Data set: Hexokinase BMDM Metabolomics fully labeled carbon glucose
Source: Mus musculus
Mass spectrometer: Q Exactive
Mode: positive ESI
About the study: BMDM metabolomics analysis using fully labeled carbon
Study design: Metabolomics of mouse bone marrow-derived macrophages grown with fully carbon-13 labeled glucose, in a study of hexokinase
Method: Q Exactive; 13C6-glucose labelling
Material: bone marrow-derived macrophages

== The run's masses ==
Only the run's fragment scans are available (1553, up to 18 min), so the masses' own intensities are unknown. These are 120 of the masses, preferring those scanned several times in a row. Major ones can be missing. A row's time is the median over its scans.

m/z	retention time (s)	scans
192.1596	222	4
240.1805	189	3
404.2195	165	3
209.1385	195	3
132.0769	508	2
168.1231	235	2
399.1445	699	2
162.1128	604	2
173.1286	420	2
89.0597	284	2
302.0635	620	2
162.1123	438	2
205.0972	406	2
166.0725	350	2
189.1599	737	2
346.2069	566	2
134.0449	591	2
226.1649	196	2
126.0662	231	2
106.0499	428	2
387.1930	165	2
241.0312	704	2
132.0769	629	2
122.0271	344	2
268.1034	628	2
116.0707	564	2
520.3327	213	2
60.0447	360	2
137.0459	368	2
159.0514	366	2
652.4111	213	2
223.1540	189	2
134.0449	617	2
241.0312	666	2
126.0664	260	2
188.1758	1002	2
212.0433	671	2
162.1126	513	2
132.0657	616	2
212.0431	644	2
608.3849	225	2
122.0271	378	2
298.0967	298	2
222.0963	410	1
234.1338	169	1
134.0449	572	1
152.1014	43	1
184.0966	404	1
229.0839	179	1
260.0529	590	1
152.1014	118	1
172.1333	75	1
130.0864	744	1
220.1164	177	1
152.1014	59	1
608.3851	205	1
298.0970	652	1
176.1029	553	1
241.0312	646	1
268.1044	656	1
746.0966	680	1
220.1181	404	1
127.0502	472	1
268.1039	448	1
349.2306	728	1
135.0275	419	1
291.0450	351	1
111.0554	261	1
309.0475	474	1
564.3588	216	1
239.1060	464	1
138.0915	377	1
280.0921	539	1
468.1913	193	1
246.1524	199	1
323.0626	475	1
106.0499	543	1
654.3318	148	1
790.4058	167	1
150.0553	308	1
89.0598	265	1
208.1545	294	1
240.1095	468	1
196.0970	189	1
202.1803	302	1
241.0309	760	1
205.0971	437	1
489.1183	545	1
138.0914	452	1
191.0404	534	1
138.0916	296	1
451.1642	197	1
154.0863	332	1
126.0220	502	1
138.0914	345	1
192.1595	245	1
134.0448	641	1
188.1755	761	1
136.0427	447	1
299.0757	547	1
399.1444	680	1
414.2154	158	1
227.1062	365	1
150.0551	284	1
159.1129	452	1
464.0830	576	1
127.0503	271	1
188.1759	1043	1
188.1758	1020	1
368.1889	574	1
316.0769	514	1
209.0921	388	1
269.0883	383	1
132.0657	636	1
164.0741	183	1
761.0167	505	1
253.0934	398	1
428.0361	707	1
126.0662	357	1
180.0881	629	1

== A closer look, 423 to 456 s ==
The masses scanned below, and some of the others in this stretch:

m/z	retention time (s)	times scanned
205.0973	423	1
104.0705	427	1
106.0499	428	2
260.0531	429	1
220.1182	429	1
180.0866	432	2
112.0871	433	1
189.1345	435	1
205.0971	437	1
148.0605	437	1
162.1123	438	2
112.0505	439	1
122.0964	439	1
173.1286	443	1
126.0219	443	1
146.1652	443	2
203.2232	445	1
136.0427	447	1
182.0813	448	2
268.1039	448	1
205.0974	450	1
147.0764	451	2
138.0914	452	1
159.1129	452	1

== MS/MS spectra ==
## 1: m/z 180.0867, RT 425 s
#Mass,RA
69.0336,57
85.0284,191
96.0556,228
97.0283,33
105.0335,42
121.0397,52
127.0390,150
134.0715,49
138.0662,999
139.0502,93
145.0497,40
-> The ion is C6H14NO5+. Some main peaks are unassigned, so the spectrum may be mixed.

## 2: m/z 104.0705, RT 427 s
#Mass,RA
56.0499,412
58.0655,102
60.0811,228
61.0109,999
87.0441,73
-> C4H10NO2+; most likely C4H9NO2 as [M+H]+. No structure assigned.

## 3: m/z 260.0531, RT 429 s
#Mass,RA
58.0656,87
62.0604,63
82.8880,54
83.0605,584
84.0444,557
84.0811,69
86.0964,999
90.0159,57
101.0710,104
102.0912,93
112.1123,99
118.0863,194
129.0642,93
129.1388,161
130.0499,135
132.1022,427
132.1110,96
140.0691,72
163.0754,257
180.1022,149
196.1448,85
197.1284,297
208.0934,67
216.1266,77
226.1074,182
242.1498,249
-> By mass alone: 130.0499 C5H8NO3+, 118.0863 C5H12NO2+, 102.0912 C5H12NO+, 101.0710 C4H9N2O+, 84.0444 C4H6NO+, 83.0605 C4H7N2+, 62.0604 C2H8NO+, 58.0656 C3H8N+. Often a marker: 84.0444 (glutamate or glutamine fragment); isomers are possible.

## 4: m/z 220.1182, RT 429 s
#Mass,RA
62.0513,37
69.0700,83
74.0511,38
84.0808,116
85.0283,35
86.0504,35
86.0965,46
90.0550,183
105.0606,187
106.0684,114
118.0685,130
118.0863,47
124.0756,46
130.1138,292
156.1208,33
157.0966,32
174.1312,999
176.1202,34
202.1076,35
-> The ion is C9H18NO5+. Some main peaks are unassigned, so the spectrum may be mixed.

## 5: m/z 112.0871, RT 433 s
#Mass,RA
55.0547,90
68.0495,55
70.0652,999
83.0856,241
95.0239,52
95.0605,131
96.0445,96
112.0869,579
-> C5H10N3+; most likely C5H9N3 as [M+H]+. No structure assigned.
Chance of each structure for C5H9N3 [M+H]+:
- 2,5-dihydropyrrole-1-carboximidamide, N=C(N)N1CC=CC1: 0.23
- 5-imino-3,4-dihydro-2H-pyridin-6-amine, N=C1CCCN=C1N: 0.13
- 6-methyl-4,5-dihydropyrimidin-2-amine, CC1=NC(N)=NCC1: 0.07
- none of these: 0.57
Peak formulas, by exact mass:
- 55.0547 = C4H7+ (loss of CH3N3)
- 68.0495 = C4H6N+ (loss of CH4N2)
- 70.0652 = C4H8N+ (loss of CH2N2)
- 95.0605 = C5H7N2+ (loss of NH3)
- 112.0869 = precursor

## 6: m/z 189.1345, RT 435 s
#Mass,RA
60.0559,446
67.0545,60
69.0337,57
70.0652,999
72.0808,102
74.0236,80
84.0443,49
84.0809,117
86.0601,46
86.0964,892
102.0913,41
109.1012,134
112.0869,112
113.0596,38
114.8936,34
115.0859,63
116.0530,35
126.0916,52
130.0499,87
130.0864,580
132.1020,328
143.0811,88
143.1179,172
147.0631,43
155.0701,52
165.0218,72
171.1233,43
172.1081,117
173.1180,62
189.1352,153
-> C7H17N4O2+; most likely C7H16N4O2 as [M+H]+. No structure assigned. Class: Carboxylic acids and derivatives.
Peak formulas, by exact mass:
- 67.0545 = C5H7+ (loss of C2H10N4O2)
- 69.0337 = C4H5O+ (loss of C3H12N4O)
- 70.0652 = C4H8N+ (loss of C3H9N3O2)
- 72.0808 = C4H10N+ (loss of C3H7N3O2)
- 74.0236 = C2H4NO2+ (loss of C5H13N3)
- 84.0443 = C4H6NO+ (loss of C3H11N3O)
- 84.0809 = C5H10N+ (loss of C2H7N3O2)
- 86.0601 = C4H8NO+ (loss of C3H9N3O)
- 86.0964 = C5H12N+ (loss of C2H5N3O2)
- 102.0913 = C5H12NO+ (loss of C2H5N3O)
- 112.0869 = C5H10N3+ (loss of C2H7NO2)
- 115.0859 = C5H11N2O+ (loss of C2H6N2O)
- 130.0864 = C6H12NO2+ (loss of CH5N3)
- 132.1020 = C6H14NO2+ (loss of CH3N3)
- 143.0811 = C6H11N2O2+ (loss of CH6N2)
- 171.1233 = C7H15N4O+ (loss of H2O)
- 172.1081 = C7H14N3O2+ (loss of NH3)
- 189.1352 = precursor

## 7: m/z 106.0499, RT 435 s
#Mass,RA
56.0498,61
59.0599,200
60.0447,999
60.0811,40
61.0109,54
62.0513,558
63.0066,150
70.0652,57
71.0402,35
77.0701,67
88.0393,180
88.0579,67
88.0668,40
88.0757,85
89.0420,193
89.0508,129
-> [M+H]+ of C3H7NO3, probably SERINE, NC(CO)C(=O)O.

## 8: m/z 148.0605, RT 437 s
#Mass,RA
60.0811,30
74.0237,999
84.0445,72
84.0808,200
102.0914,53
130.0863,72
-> C5H10NO4+; most likely C5H9NO4 as [M+H]+. No structure assigned. Class: Carboxylic acids and derivatives.
Chance of each structure for C5H9NO4 [M+H]+:
- threo-beta-Methylaspartic acid, CC(C(=O)O)C(N)C(=O)O: 0.48
- 5-Hydroxy-4-oxo-norvaline, NC(CC(=O)CO)C(=O)O: 0.22
- 2-amino-4-hydroxy-3-oxopentanoic acid, CC(O)C(=O)C(N)C(=O)O: 0.11
- COC(=O)CC(N)C(=O)O: 0.10
- none of these: 0.09
Peak formulas, by exact mass:
- 74.0237 = C2H4NO2+ (loss of C3H6O2)
- 84.0445 = C4H6NO+ (loss of CH2O2 + H2O)

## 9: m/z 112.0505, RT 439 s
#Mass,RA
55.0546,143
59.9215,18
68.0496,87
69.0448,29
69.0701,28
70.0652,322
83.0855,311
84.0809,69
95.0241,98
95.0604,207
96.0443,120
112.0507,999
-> C4H6N3O+; most likely C4H5N3O as [M+H]+. No structure assigned.

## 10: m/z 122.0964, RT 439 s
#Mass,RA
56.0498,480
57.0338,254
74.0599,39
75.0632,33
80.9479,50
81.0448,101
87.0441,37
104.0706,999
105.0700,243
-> The ion is C8H12N+.

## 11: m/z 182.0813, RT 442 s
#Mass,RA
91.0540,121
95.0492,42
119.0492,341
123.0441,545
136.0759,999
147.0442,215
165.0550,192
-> [M+H]+ of Tyrosine (C9H11NO3); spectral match. NC(Cc1ccc(O)cc1)C(=O)O No standard was run, so an isomer is possible. (Carboxylic acids and derivatives).
Peak formulas, by exact mass:
- 91.0540 = C7H7+ (loss of C2H5NO3)
- 95.0492 = C6H7O+ (loss of C3H5NO2)
- 119.0492 = C8H7O+ (loss of CH5NO2)
- 123.0441 = C7H7O2+ (loss of C2H5NO)
- 136.0759 = C8H10NO+ (loss of CH2O2)
- 147.0442 = C9H7O2+ (loss of H2O + NH3)
- 165.0550 = C9H9O3+ (loss of NH3)

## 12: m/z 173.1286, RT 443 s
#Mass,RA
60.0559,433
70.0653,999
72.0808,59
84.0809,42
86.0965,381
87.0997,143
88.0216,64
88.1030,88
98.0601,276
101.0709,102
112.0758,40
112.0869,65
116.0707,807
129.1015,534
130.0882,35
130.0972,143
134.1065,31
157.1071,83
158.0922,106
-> The ion is C8H17N2O2+.
Peak formulas, by exact mass:
- 70.0653 = C4H8N+ (loss of C4H9NO2)
- 72.0808 = C4H10N+ (loss of C4H7NO2)
- 84.0809 = C5H10N+ (loss of C3H7NO2)
- 86.0965 = C5H12N+ (loss of C3H5NO2)
- 98.0601 = C5H8NO+ (loss of C3H9NO)
- 101.0709 = C4H9N2O+ (loss of C4H8O)
- 116.0707 = C5H10NO2+ (loss of C3H7N)
- 129.1015 = C6H13N2O+ (loss of C2H4O)

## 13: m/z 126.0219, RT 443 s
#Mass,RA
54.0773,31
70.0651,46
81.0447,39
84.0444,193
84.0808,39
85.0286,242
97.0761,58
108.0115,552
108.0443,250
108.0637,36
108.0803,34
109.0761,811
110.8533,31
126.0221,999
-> The ion is C2H8NO3S+.

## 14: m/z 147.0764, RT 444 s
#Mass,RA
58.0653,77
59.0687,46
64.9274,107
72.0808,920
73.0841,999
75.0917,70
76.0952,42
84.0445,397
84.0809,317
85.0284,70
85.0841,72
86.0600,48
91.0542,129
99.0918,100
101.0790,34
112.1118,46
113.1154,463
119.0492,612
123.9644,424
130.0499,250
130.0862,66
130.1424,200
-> The ion is C5H11N2O3+. Some main peaks are unassigned, so the spectrum may be mixed.

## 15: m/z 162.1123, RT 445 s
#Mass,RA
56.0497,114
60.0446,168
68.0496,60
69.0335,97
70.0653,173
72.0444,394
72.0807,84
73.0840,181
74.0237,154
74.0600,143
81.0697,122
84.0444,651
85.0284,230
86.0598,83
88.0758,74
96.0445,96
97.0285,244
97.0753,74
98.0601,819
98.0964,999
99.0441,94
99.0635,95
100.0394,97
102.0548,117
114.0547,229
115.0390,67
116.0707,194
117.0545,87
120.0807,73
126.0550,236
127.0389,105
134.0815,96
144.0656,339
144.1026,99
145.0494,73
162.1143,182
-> The ion is C7H16NO3+.
Peak formulas, by exact mass:
- 56.0497 = C3H6N+ (loss of C4H10O3)
- 60.0446 = C2H6NO+ (loss of C5H10O2)
- 68.0496 = C4H6N+
- 69.0335 = C4H5O+
- 70.0653 = C4H8N+ (loss of C3H8O3)
- 72.0444 = C3H6NO+ (loss of C4H10O2)
- 72.0807 = C4H10N+ (loss of C3H6O3)
- 74.0237 = C2H4NO2+ (loss of C5H12O)
- 74.0600 = C3H8NO+ (loss of C4H8O2)
- 81.0697 = C6H9+
- 84.0444 = C4H6NO+
- 85.0284 = C4H5O2+
- 86.0598 = C4H8NO+ (loss of C3H8O2)
- 88.0758 = C4H10NO+ (loss of C3H6O2)
- 96.0445 = C5H6NO+
- 98.0601 = C5H8NO+
- 98.0964 = C6H12N+ (loss of CH2O2 + H2O)
- 99.0441 = C5H7O2+
- 100.0394 = C4H6NO2+
- 102.0548 = C4H8NO2+ (loss of C3H8O)
- 114.0547 = C5H8NO2+
- 116.0707 = C5H10NO2+ (loss of C2H6O)
- 117.0545 = C5H9O3+ (loss of C2H7N)
- 134.0815 = C5H12NO3+ (loss of C2H4)
- 144.1026 = C7H14NO2+ (loss of H2O)
- 162.1143 = precursor

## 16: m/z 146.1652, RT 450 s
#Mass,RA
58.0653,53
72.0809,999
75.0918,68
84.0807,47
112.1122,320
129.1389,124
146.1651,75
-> [M+H]+, C7H19N3, C(CN)CCNCCCN, spermidine [level 2]. Compound class: Organonitrogen compounds.
Peak formulas, by exact mass:
- 58.0653 = C3H8N+ (loss of C4H12N2)
- 72.0809 = C4H10N+ (loss of C3H10N2)
- 75.0918 = C3H11N2+ (loss of C4H9N)
- 129.1389 = C7H17N2+ (loss of NH3)
- 146.1651 = precursor

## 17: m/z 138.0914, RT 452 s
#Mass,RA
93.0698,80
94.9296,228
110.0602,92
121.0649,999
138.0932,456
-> The ion is C8H12NO+.
Peak formulas, by exact mass:
- 93.0698 = C7H9+ (loss of CH3NO)
- 110.0602 = C6H8NO+ (loss of C2H4)
- 121.0649 = C8H9O+ (loss of NH3)

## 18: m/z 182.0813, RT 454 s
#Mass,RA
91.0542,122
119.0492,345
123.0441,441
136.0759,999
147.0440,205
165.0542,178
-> [M+H]+ of Tyrosine (C9H11NO3); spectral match. NC(Cc1ccc(O)cc1)C(=O)O. Class: Organic acids and derivatives / Carboxylic acids and derivatives.
Peak formulas, by exact mass:
- 91.0542 = C7H7+ (loss of C2H5NO3)
- 119.0492 = C8H7O+ (loss of CH5NO2)
- 123.0441 = C7H7O2+ (loss of C2H5NO)
- 136.0759 = C8H10NO+ (loss of CH2O2)
- 147.0440 = C9H7O2+ (loss of H2O + NH3)
- 165.0542 = C9H9O3+ (loss of NH3)

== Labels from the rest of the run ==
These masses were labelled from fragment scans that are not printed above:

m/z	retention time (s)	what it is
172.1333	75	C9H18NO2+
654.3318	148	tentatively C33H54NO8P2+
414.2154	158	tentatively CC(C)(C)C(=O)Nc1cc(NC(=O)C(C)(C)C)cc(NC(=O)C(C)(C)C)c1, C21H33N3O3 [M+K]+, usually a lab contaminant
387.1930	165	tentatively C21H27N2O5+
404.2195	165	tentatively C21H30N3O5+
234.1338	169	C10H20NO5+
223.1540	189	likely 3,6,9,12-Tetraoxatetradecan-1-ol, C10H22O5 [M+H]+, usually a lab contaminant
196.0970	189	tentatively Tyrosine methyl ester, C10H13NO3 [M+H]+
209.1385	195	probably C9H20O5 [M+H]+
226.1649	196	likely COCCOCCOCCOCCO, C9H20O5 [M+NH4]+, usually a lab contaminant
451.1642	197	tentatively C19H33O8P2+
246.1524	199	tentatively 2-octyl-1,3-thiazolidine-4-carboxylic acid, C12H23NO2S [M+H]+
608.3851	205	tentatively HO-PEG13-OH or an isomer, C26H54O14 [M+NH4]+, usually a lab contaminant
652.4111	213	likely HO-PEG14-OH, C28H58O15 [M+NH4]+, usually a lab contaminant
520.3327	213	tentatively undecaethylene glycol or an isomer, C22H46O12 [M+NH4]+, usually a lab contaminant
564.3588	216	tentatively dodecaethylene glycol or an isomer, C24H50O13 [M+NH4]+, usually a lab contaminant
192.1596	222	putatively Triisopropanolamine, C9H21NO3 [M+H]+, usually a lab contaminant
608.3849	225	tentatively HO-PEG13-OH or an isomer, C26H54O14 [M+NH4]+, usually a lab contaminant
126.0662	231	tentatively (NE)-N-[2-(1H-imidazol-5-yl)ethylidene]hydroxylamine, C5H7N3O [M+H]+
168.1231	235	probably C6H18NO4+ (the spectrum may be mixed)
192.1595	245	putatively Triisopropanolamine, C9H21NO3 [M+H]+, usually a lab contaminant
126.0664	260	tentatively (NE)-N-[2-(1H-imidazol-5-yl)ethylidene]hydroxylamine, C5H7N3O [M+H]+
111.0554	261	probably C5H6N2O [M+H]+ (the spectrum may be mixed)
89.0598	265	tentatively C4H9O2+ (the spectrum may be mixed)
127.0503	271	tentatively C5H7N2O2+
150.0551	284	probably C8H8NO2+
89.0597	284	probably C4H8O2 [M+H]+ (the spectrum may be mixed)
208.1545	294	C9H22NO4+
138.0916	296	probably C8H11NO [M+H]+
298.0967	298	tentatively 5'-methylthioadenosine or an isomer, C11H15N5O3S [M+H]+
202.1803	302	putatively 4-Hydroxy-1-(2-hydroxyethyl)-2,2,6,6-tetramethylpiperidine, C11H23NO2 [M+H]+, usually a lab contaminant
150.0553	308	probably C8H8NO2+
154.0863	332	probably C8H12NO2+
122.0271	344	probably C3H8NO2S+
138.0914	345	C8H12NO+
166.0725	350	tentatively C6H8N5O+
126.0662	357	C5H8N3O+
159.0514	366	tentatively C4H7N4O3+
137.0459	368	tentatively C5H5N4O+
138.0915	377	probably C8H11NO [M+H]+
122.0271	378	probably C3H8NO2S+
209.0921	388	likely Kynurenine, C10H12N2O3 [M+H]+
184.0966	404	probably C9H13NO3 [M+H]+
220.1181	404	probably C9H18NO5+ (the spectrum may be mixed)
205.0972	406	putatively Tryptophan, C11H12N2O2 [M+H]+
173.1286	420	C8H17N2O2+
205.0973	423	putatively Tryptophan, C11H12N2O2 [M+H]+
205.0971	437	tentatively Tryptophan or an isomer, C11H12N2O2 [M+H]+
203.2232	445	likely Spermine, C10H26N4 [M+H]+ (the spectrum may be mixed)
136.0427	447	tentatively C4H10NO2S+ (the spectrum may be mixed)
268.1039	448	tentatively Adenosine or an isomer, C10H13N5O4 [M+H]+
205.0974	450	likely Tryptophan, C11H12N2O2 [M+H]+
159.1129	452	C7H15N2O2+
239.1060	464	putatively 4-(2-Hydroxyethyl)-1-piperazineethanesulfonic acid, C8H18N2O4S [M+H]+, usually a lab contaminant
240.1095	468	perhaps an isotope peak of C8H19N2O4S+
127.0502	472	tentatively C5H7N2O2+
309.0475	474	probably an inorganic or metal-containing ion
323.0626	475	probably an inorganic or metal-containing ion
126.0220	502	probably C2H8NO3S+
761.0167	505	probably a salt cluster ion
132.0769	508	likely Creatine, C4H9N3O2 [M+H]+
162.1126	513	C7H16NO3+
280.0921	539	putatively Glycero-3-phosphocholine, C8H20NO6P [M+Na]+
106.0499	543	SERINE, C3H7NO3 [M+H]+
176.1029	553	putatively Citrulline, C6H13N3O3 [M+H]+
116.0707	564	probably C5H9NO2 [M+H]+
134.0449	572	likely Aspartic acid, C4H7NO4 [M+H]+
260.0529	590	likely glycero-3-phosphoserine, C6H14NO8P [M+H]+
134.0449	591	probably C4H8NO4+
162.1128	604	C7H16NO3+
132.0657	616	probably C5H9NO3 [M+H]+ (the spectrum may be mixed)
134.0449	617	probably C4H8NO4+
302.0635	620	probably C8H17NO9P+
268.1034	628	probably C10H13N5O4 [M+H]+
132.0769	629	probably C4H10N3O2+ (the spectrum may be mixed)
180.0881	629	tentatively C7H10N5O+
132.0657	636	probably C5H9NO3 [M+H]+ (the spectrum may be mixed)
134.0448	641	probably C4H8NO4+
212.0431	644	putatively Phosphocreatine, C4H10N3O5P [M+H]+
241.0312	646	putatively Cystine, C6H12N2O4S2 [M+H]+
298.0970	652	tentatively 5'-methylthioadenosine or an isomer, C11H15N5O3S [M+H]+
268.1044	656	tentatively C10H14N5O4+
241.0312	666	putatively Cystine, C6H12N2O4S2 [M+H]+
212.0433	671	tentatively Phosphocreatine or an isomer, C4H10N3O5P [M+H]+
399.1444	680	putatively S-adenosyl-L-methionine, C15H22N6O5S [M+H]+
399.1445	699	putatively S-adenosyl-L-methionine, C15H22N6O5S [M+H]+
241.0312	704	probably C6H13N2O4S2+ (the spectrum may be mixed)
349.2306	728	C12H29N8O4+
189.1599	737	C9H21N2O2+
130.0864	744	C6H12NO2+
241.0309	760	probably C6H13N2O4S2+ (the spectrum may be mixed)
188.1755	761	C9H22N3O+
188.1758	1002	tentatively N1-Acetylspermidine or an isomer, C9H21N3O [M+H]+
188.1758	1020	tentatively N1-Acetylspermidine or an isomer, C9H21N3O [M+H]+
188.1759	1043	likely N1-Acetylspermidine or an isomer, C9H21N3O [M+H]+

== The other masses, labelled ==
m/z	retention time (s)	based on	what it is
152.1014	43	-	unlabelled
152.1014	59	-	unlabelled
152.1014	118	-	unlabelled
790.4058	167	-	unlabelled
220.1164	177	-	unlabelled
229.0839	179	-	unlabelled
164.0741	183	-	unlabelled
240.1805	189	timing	probably [M+NH4]+ of the molecule that gives 223.1540 (likely 3,6,9,12-Tetraoxatetradecan-1-ol), usually a lab contaminant
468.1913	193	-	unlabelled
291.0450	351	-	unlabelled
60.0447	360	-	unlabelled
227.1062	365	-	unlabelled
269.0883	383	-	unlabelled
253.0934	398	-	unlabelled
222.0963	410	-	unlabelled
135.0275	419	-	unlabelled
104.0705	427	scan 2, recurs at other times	probably C4H9NO2 [M+H]+ (perhaps background, or a peak's tail)
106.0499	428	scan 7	likely SERINE, C3H7NO3 [M+H]+
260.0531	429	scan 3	unlabelled
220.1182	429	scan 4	probably C9H18NO5+ (the spectrum may be mixed)
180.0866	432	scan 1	probably C6H14NO5+ (the spectrum may be mixed)
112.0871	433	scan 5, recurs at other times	probably C5H9N3 [M+H]+ (perhaps background, or a peak's tail)
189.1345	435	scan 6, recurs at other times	probably C7H16N4O2 [M+H]+ (perhaps background, or a peak's tail)
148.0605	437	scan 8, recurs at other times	probably C5H9NO4 [M+H]+ (perhaps background, or a peak's tail)
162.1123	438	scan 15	C7H16NO3+
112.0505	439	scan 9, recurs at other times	probably C4H5N3O [M+H]+ (perhaps background, or a peak's tail)
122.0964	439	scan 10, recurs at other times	probably C8H12N+ (perhaps background, or a peak's tail)
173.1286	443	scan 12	C8H17N2O2+
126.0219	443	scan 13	probably C2H8NO3S+
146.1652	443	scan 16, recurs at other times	putatively spermidine, C7H19N3 [M+H]+ (perhaps background, or a peak's tail)
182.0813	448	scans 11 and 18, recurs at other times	putatively Tyrosine, C9H11NO3 [M+H]+ (perhaps background, or a peak's tail)
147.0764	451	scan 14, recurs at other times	probably C5H11N2O3+ (the spectrum may be mixed) (perhaps background, or a peak's tail)
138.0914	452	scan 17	C8H12NO+
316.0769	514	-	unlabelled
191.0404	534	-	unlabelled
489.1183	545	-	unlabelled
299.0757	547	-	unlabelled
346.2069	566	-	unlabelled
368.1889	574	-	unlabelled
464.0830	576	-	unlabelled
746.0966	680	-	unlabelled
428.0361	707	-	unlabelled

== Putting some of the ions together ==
- At 189 s, 2 masses probably come from one molecule, likely 3,6,9,12-Tetraoxatetradecan-1-ol (C10H22O5), usually a lab contaminant: 223.1540 [M+H]+ and 240.1805 [M+NH4]+.